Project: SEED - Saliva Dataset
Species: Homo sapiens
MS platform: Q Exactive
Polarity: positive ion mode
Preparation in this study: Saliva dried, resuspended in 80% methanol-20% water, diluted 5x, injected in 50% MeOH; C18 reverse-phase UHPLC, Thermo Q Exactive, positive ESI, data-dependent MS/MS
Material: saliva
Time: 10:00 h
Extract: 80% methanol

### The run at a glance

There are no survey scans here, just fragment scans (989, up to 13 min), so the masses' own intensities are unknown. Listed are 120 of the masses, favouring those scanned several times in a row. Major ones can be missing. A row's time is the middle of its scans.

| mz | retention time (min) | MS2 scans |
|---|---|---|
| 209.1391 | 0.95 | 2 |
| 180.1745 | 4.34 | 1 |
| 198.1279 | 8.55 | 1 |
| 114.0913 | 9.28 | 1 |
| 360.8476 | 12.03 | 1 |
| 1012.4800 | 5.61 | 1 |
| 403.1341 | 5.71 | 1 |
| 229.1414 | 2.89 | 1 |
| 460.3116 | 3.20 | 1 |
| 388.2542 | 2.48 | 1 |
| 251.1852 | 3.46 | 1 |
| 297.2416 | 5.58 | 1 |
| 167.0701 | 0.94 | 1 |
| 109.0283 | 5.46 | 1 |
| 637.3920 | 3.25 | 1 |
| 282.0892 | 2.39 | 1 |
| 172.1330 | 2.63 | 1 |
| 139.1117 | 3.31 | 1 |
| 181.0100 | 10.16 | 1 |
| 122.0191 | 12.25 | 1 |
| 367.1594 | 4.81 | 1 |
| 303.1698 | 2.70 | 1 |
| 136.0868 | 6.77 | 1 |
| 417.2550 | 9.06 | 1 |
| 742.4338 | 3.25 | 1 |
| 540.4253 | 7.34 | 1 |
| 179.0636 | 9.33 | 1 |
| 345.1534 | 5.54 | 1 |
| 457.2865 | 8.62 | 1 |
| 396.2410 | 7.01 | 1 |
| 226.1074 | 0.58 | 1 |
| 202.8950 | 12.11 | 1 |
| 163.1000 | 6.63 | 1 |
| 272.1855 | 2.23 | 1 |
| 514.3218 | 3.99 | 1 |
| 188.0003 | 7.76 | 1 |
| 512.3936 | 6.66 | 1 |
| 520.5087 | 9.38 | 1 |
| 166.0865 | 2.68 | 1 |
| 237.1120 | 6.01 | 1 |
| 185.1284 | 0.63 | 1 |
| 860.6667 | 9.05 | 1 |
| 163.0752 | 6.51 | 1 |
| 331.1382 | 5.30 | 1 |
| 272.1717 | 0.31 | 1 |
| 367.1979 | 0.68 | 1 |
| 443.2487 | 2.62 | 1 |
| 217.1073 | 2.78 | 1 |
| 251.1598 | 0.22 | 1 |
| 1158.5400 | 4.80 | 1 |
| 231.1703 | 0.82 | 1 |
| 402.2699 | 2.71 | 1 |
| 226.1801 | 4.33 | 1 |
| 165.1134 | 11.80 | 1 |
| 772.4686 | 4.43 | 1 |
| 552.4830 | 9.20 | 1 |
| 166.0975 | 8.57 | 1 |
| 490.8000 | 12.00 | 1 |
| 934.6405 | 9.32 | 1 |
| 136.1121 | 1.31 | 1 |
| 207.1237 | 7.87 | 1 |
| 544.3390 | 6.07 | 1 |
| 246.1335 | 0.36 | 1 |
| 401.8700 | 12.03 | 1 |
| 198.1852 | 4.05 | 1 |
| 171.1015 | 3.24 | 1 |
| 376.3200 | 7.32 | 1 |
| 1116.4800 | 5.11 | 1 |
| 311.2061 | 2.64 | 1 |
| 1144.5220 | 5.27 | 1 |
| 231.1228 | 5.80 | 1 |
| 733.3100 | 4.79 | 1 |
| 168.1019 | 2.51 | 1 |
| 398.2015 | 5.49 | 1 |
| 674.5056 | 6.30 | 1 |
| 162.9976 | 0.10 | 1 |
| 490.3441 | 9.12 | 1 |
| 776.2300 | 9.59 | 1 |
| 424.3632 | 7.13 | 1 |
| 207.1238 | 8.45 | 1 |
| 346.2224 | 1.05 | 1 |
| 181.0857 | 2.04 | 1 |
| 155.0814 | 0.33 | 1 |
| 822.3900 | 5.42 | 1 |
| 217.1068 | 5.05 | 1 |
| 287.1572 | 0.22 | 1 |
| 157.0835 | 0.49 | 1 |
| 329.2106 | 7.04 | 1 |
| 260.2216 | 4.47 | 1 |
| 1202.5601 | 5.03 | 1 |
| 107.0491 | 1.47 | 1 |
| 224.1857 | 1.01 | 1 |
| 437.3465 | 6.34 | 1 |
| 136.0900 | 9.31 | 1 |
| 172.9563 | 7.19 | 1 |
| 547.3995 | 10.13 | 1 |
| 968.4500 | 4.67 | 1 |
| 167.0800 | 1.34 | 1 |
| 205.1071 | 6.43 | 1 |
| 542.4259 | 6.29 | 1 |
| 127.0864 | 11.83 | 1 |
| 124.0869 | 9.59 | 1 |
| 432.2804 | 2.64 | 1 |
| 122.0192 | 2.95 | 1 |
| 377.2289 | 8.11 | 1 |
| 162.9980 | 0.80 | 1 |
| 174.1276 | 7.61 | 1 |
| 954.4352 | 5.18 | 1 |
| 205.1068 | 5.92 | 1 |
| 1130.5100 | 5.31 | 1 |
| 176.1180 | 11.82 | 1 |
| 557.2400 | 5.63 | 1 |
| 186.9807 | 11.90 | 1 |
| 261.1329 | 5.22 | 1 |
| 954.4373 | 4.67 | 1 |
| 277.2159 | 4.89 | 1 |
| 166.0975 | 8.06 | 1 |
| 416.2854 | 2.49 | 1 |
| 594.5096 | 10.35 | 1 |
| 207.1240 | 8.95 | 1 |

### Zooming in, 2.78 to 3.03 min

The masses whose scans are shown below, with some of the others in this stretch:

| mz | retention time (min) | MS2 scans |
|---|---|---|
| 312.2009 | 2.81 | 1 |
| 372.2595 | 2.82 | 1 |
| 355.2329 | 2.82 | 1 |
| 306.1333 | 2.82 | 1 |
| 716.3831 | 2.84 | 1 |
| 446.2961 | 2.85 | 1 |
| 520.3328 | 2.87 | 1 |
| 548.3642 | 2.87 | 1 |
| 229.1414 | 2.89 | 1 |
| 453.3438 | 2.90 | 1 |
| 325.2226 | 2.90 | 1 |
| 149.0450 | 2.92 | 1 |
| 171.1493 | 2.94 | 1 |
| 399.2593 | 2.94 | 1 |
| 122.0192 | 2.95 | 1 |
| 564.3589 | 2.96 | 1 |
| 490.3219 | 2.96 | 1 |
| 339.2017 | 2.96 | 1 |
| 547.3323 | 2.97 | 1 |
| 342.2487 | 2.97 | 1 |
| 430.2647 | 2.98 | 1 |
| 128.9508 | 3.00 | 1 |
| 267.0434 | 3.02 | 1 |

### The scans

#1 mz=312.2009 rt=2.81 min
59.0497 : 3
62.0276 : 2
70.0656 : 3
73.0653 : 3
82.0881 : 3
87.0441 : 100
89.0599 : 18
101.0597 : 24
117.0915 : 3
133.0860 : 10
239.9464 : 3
Best ion formula, uncertain: C13H30NO7+. Confidence 0.66.
Peak formulas, by exact mass:
m/z 133.0860 C6H13O3+
m/z 101.0597 C5H9O2+
m/z 89.0599 C4H9O2+
m/z 87.0441 C4H7O2+
Candidates for C13H26O7 [M+NH4]+, with the chance of each:
7% COCCOCCOCCOCCOCCC(=O)OC
7% COCCOCCOCCOCCOCCOC(C)=O
86% none of these

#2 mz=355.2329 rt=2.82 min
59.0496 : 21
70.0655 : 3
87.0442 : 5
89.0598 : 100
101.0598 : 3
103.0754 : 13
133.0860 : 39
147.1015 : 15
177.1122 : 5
Likely formula C16H34O8 ([M+H]+, ion C16H35O8+). Confidence 0.99.
Peak formulas, by exact mass:
m/z 177.1122 C8H17O4+
m/z 147.1015 C7H15O3+
m/z 133.0860 C6H13O3+
m/z 103.0754 C5H11O2+
m/z 89.0598 C4H9O2+
m/z 87.0442 C4H7O2+
m/z 59.0496 C3H7O+
Candidates for C16H34O8 [M+H]+, with the chance of each:
23% COCCOCCOCCOCCOCCOCCOCCOC
5% COCCOCCOCCOCCOCCOCCOCCCO
72% none of these

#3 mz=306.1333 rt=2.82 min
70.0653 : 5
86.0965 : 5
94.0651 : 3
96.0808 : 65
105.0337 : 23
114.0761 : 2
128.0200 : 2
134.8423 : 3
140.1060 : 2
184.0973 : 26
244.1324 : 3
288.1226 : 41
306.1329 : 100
Likely formula C16H19NO5 ([M+H]+, ion C16H20NO5+). Confidence 0.94.
Peak formulas, by exact mass:
m/z 306.1329 precursor
m/z 288.1226 C16H18NO4+ (loss of H2O)
m/z 244.1324 C15H18NO2+ (loss of CH2O3)
m/z 184.0973 C9H14NO3+
m/z 105.0337 C7H5O+
m/z 96.0808 C6H10N+
m/z 94.0651 C6H8N+
m/z 86.0965 C5H12N+
m/z 70.0653 C4H8N+
Candidates for C16H19NO5 [M+H]+, with the chance of each:
26% CN1C2CCC1C(OC(=O)c1ccccc1)(C(=O)O)C(O)C2
6% CN1C2CCC1(OC(=O)c1ccccc1)C(C(=O)O)C(O)C2
5% CN1C2CCC1C(C(=O)O)(C(=O)c1ccccc1)C(O)(O)C2
3% CN1C2CCC1C(O)(C(=O)O)C(OC(=O)c1ccccc1)C2 (in silico)
60% none of these

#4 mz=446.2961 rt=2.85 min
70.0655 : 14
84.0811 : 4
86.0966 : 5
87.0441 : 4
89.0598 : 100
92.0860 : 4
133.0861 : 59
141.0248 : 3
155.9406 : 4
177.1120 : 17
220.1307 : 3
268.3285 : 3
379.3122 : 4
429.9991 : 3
Likely formula C19H40O10 ([M+NH4]+, ion C19H44NO10+). Confidence 0.98. Class: Organooxygen compounds.
Peak formulas, by exact mass:
m/z 177.1120 C8H17O4+
m/z 133.0861 C6H13O3+
m/z 89.0598 C4H9O2+

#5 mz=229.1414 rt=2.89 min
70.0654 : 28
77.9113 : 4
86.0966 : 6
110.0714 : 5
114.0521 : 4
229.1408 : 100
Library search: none. No formula scored well. Low-mass fragments fit 86.0966 C5H12N+, 70.0654 C4H8N+.

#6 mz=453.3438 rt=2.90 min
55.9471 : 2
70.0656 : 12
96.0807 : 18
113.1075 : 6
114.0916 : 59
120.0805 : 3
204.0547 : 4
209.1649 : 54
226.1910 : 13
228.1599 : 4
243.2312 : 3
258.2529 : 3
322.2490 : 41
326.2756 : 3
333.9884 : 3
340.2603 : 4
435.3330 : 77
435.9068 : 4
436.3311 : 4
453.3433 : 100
The ion is C24H45N4O4+. Confidence 0.99. Class: Lactams.
Peak formulas, by exact mass:
m/z 453.3433 precursor
m/z 435.3330 C24H43N4O3+ (loss of H2O)
m/z 340.2603 C18H34N3O3+
m/z 322.2490 C18H32N3O2+
m/z 258.2529 C14H32N3O+
m/z 243.2312 C15H31O2+
m/z 228.1599 C12H22NO3+
m/z 226.1910 C12H24N3O+
m/z 209.1649 C12H21N2O+
m/z 120.0805 C8H10N+
m/z 114.0916 C6H12NO+
m/z 113.1075 C6H13N2+
m/z 96.0807 C6H10N+
m/z 70.0656 C4H8N+

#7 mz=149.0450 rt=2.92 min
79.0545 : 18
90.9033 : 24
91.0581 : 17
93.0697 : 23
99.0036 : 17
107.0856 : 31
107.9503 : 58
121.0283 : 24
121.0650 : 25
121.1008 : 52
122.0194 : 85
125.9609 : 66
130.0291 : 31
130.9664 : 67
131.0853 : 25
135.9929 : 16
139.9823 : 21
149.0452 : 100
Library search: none. No formula scored well. Low-mass fragments fit 79.0545 C6H7+.

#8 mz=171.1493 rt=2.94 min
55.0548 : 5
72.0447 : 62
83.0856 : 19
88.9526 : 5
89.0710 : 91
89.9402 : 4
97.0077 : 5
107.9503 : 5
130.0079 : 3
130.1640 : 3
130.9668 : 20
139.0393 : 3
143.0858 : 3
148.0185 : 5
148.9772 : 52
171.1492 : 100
[M+H]+ of C9H18N2O; best candidate, uncertain: 3-Cyclohexyl-1,1-dimethylurea, CN(C)C(=O)NC1CCCCC1. Confidence 0.59.
Peak formulas, by exact mass:
m/z 171.1492 precursor
m/z 89.0710 C3H9N2O+ (loss of C6H10)
m/z 83.0856 C6H11+ (loss of C3H8N2O)
m/z 72.0447 C3H6NO+ (loss of C6H13N)
m/z 55.0548 C4H7+
Candidates for C9H18N2O [M+H]+, with the chance of each:
59% 3-Cyclohexyl-1,1-dimethylurea, CN(C)C(=O)NC1CCCCC1
41% none of these

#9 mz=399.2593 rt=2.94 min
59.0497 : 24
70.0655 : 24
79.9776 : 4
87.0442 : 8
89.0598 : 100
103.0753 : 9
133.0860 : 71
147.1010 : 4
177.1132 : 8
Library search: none. Ranked ion formulas (unconfirmed): C19H35N4O5+ 0.49. Low-mass fragments fit 133.0860 C6H13O3+, 103.0753 C5H11O2+, 89.0598 C4H9O2+, 87.0442 C4H7O2+, 70.0655 C4H8N+, 59.0497 C3H7O+.

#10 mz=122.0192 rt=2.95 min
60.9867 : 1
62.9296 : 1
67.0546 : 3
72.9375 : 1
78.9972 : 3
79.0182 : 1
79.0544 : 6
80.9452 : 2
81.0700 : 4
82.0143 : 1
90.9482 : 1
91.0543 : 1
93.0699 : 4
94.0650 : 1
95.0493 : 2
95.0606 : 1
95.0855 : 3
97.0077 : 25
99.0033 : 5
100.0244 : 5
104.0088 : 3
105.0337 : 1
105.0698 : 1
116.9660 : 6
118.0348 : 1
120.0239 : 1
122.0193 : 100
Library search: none. No formula scored well. Neutral losses: H2O to 104.0088.

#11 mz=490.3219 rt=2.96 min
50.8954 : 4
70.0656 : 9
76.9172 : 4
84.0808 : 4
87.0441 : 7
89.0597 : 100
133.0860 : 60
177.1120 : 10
Likely formula C21H44O11 ([M+NH4]+, ion C21H48NO11+). Confidence 0.99.
Peak formulas, by exact mass:
m/z 177.1120 C8H17O4+
m/z 133.0860 C6H13O3+
m/z 89.0597 C4H9O2+
m/z 87.0441 C4H7O2+

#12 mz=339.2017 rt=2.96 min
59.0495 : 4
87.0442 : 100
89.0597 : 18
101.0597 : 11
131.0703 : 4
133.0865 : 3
Likely formula C15H30O8 ([M+H]+, ion C15H31O8+). Confidence 0.91.
Peak formulas, by exact mass:
m/z 101.0597 C5H9O2+
m/z 89.0597 C4H9O2+
m/z 87.0442 C4H7O2+
m/z 59.0495 C3H7O+
Candidates for C15H30O8 [M+H]+, with the chance of each:
10% COCCOCCOCCOCCOCCOCCC(=O)OC
4% CCOC(=O)COCCOCCOCCOCCOCCOC
86% none of these

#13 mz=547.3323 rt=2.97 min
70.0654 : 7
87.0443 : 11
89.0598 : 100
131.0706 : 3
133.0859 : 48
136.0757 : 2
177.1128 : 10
Likely dodecaethylene glycol, OCCOCCOCCOCCOCCOCCOCCOCCOCCOCCOCCOCCO (C24H50O13, [M+H]+). Confidence 0.84.
Peak formulas, by exact mass:
m/z 177.1128 C8H17O4+
m/z 133.0859 C6H13O3+
m/z 89.0598 C4H9O2+
m/z 87.0443 C4H7O2+
Candidates for C24H50O13 [M+H]+, with the chance of each:
84% dodecaethylene glycol, OCCOCCOCCOCCOCCOCCOCCOCCOCCOCCOCCOCCO
16% none of these

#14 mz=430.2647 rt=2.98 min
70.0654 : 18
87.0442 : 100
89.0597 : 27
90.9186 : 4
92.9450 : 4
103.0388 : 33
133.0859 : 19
Likely formula C18H36O10 ([M+NH4]+, ion C18H40NO10+). Confidence 0.97.
Peak formulas, by exact mass:
m/z 133.0859 C6H13O3+
m/z 103.0388 C4H7O3+
m/z 89.0597 C4H9O2+
m/z 87.0442 C4H7O2+
Candidates for C18H36O10 [M+NH4]+, with the chance of each:
19% CC(=O)OCCOCCOCCOCCOCCOCCOCCOCCO (in silico)
4% OCCOCCOCCOC=COCCOCCOCCOCCOCCO
77% none of these

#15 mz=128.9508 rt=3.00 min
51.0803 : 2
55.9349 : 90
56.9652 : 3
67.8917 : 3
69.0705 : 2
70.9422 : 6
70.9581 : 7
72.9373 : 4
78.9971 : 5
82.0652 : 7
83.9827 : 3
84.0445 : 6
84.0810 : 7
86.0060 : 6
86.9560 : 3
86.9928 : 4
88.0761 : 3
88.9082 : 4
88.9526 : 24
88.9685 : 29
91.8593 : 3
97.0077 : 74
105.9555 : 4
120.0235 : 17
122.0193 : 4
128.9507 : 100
Reads as inorganic or metal-containing ion. Confidence 0.80.

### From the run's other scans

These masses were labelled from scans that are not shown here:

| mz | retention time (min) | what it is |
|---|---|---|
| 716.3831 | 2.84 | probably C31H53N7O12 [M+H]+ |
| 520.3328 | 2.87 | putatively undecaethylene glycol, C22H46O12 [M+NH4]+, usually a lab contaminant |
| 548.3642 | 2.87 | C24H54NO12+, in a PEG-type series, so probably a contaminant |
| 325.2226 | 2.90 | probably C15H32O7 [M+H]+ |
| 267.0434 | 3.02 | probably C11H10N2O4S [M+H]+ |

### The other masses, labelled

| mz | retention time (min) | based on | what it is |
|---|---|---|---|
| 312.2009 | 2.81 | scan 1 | tentatively C13H30NO7+ |
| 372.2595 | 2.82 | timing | probably [M+NH4]+ of the molecule that gives 355.2329 (C16H34O8) |
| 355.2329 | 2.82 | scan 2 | probably C16H34O8 [M+H]+ |
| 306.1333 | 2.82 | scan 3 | probably C16H19NO5 [M+H]+ |
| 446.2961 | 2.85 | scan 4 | probably C19H40O10 [M+NH4]+, in a PEG-type series, so probably a contaminant |
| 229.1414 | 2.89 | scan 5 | no label |
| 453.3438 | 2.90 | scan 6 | C24H45N4O4+ |
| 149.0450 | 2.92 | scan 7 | no label |
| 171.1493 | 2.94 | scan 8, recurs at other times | tentatively 3-Cyclohexyl-1,1-dimethylurea, C9H18N2O [M+H]+ (perhaps background, or a peak's tail) |
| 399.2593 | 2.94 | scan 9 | no label |
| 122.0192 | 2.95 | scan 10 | no label |
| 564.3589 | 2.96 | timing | probably [M+NH4]+ of the molecule that gives 547.3323 (likely dodecaethylene glycol), usually a lab contaminant |
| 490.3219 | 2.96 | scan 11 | probably C21H44O11 [M+NH4]+, in a PEG-type series, so probably a contaminant |
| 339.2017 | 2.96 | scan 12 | probably C15H30O8 [M+H]+ |
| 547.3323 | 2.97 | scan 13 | likely dodecaethylene glycol, C24H50O13 [M+H]+, usually a lab contaminant |
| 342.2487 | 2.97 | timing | probably [M+NH4]+ of the molecule that gives 325.2226 (C15H32O7) |
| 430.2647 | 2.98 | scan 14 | probably C18H36O10 [M+NH4]+ |
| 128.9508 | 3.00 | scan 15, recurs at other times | probably an inorganic or metal-containing ion (perhaps background, or a peak's tail) |

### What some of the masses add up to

- At 2.82 min, 2 masses probably come from one molecule, C16H34O8: 355.2329 [M+H]+ and 372.2595 [M+NH4]+.
- At 2.90 min, 2 masses probably come from one molecule, C15H32O7: 325.2226 [M+H]+ and 342.2487 [M+NH4]+.
- At 2.97 min, 2 masses probably come from one molecule, likely dodecaethylene glycol (C24H50O13), usually a lab contaminant: 547.3323 [M+H]+ and 564.3589 [M+NH4]+.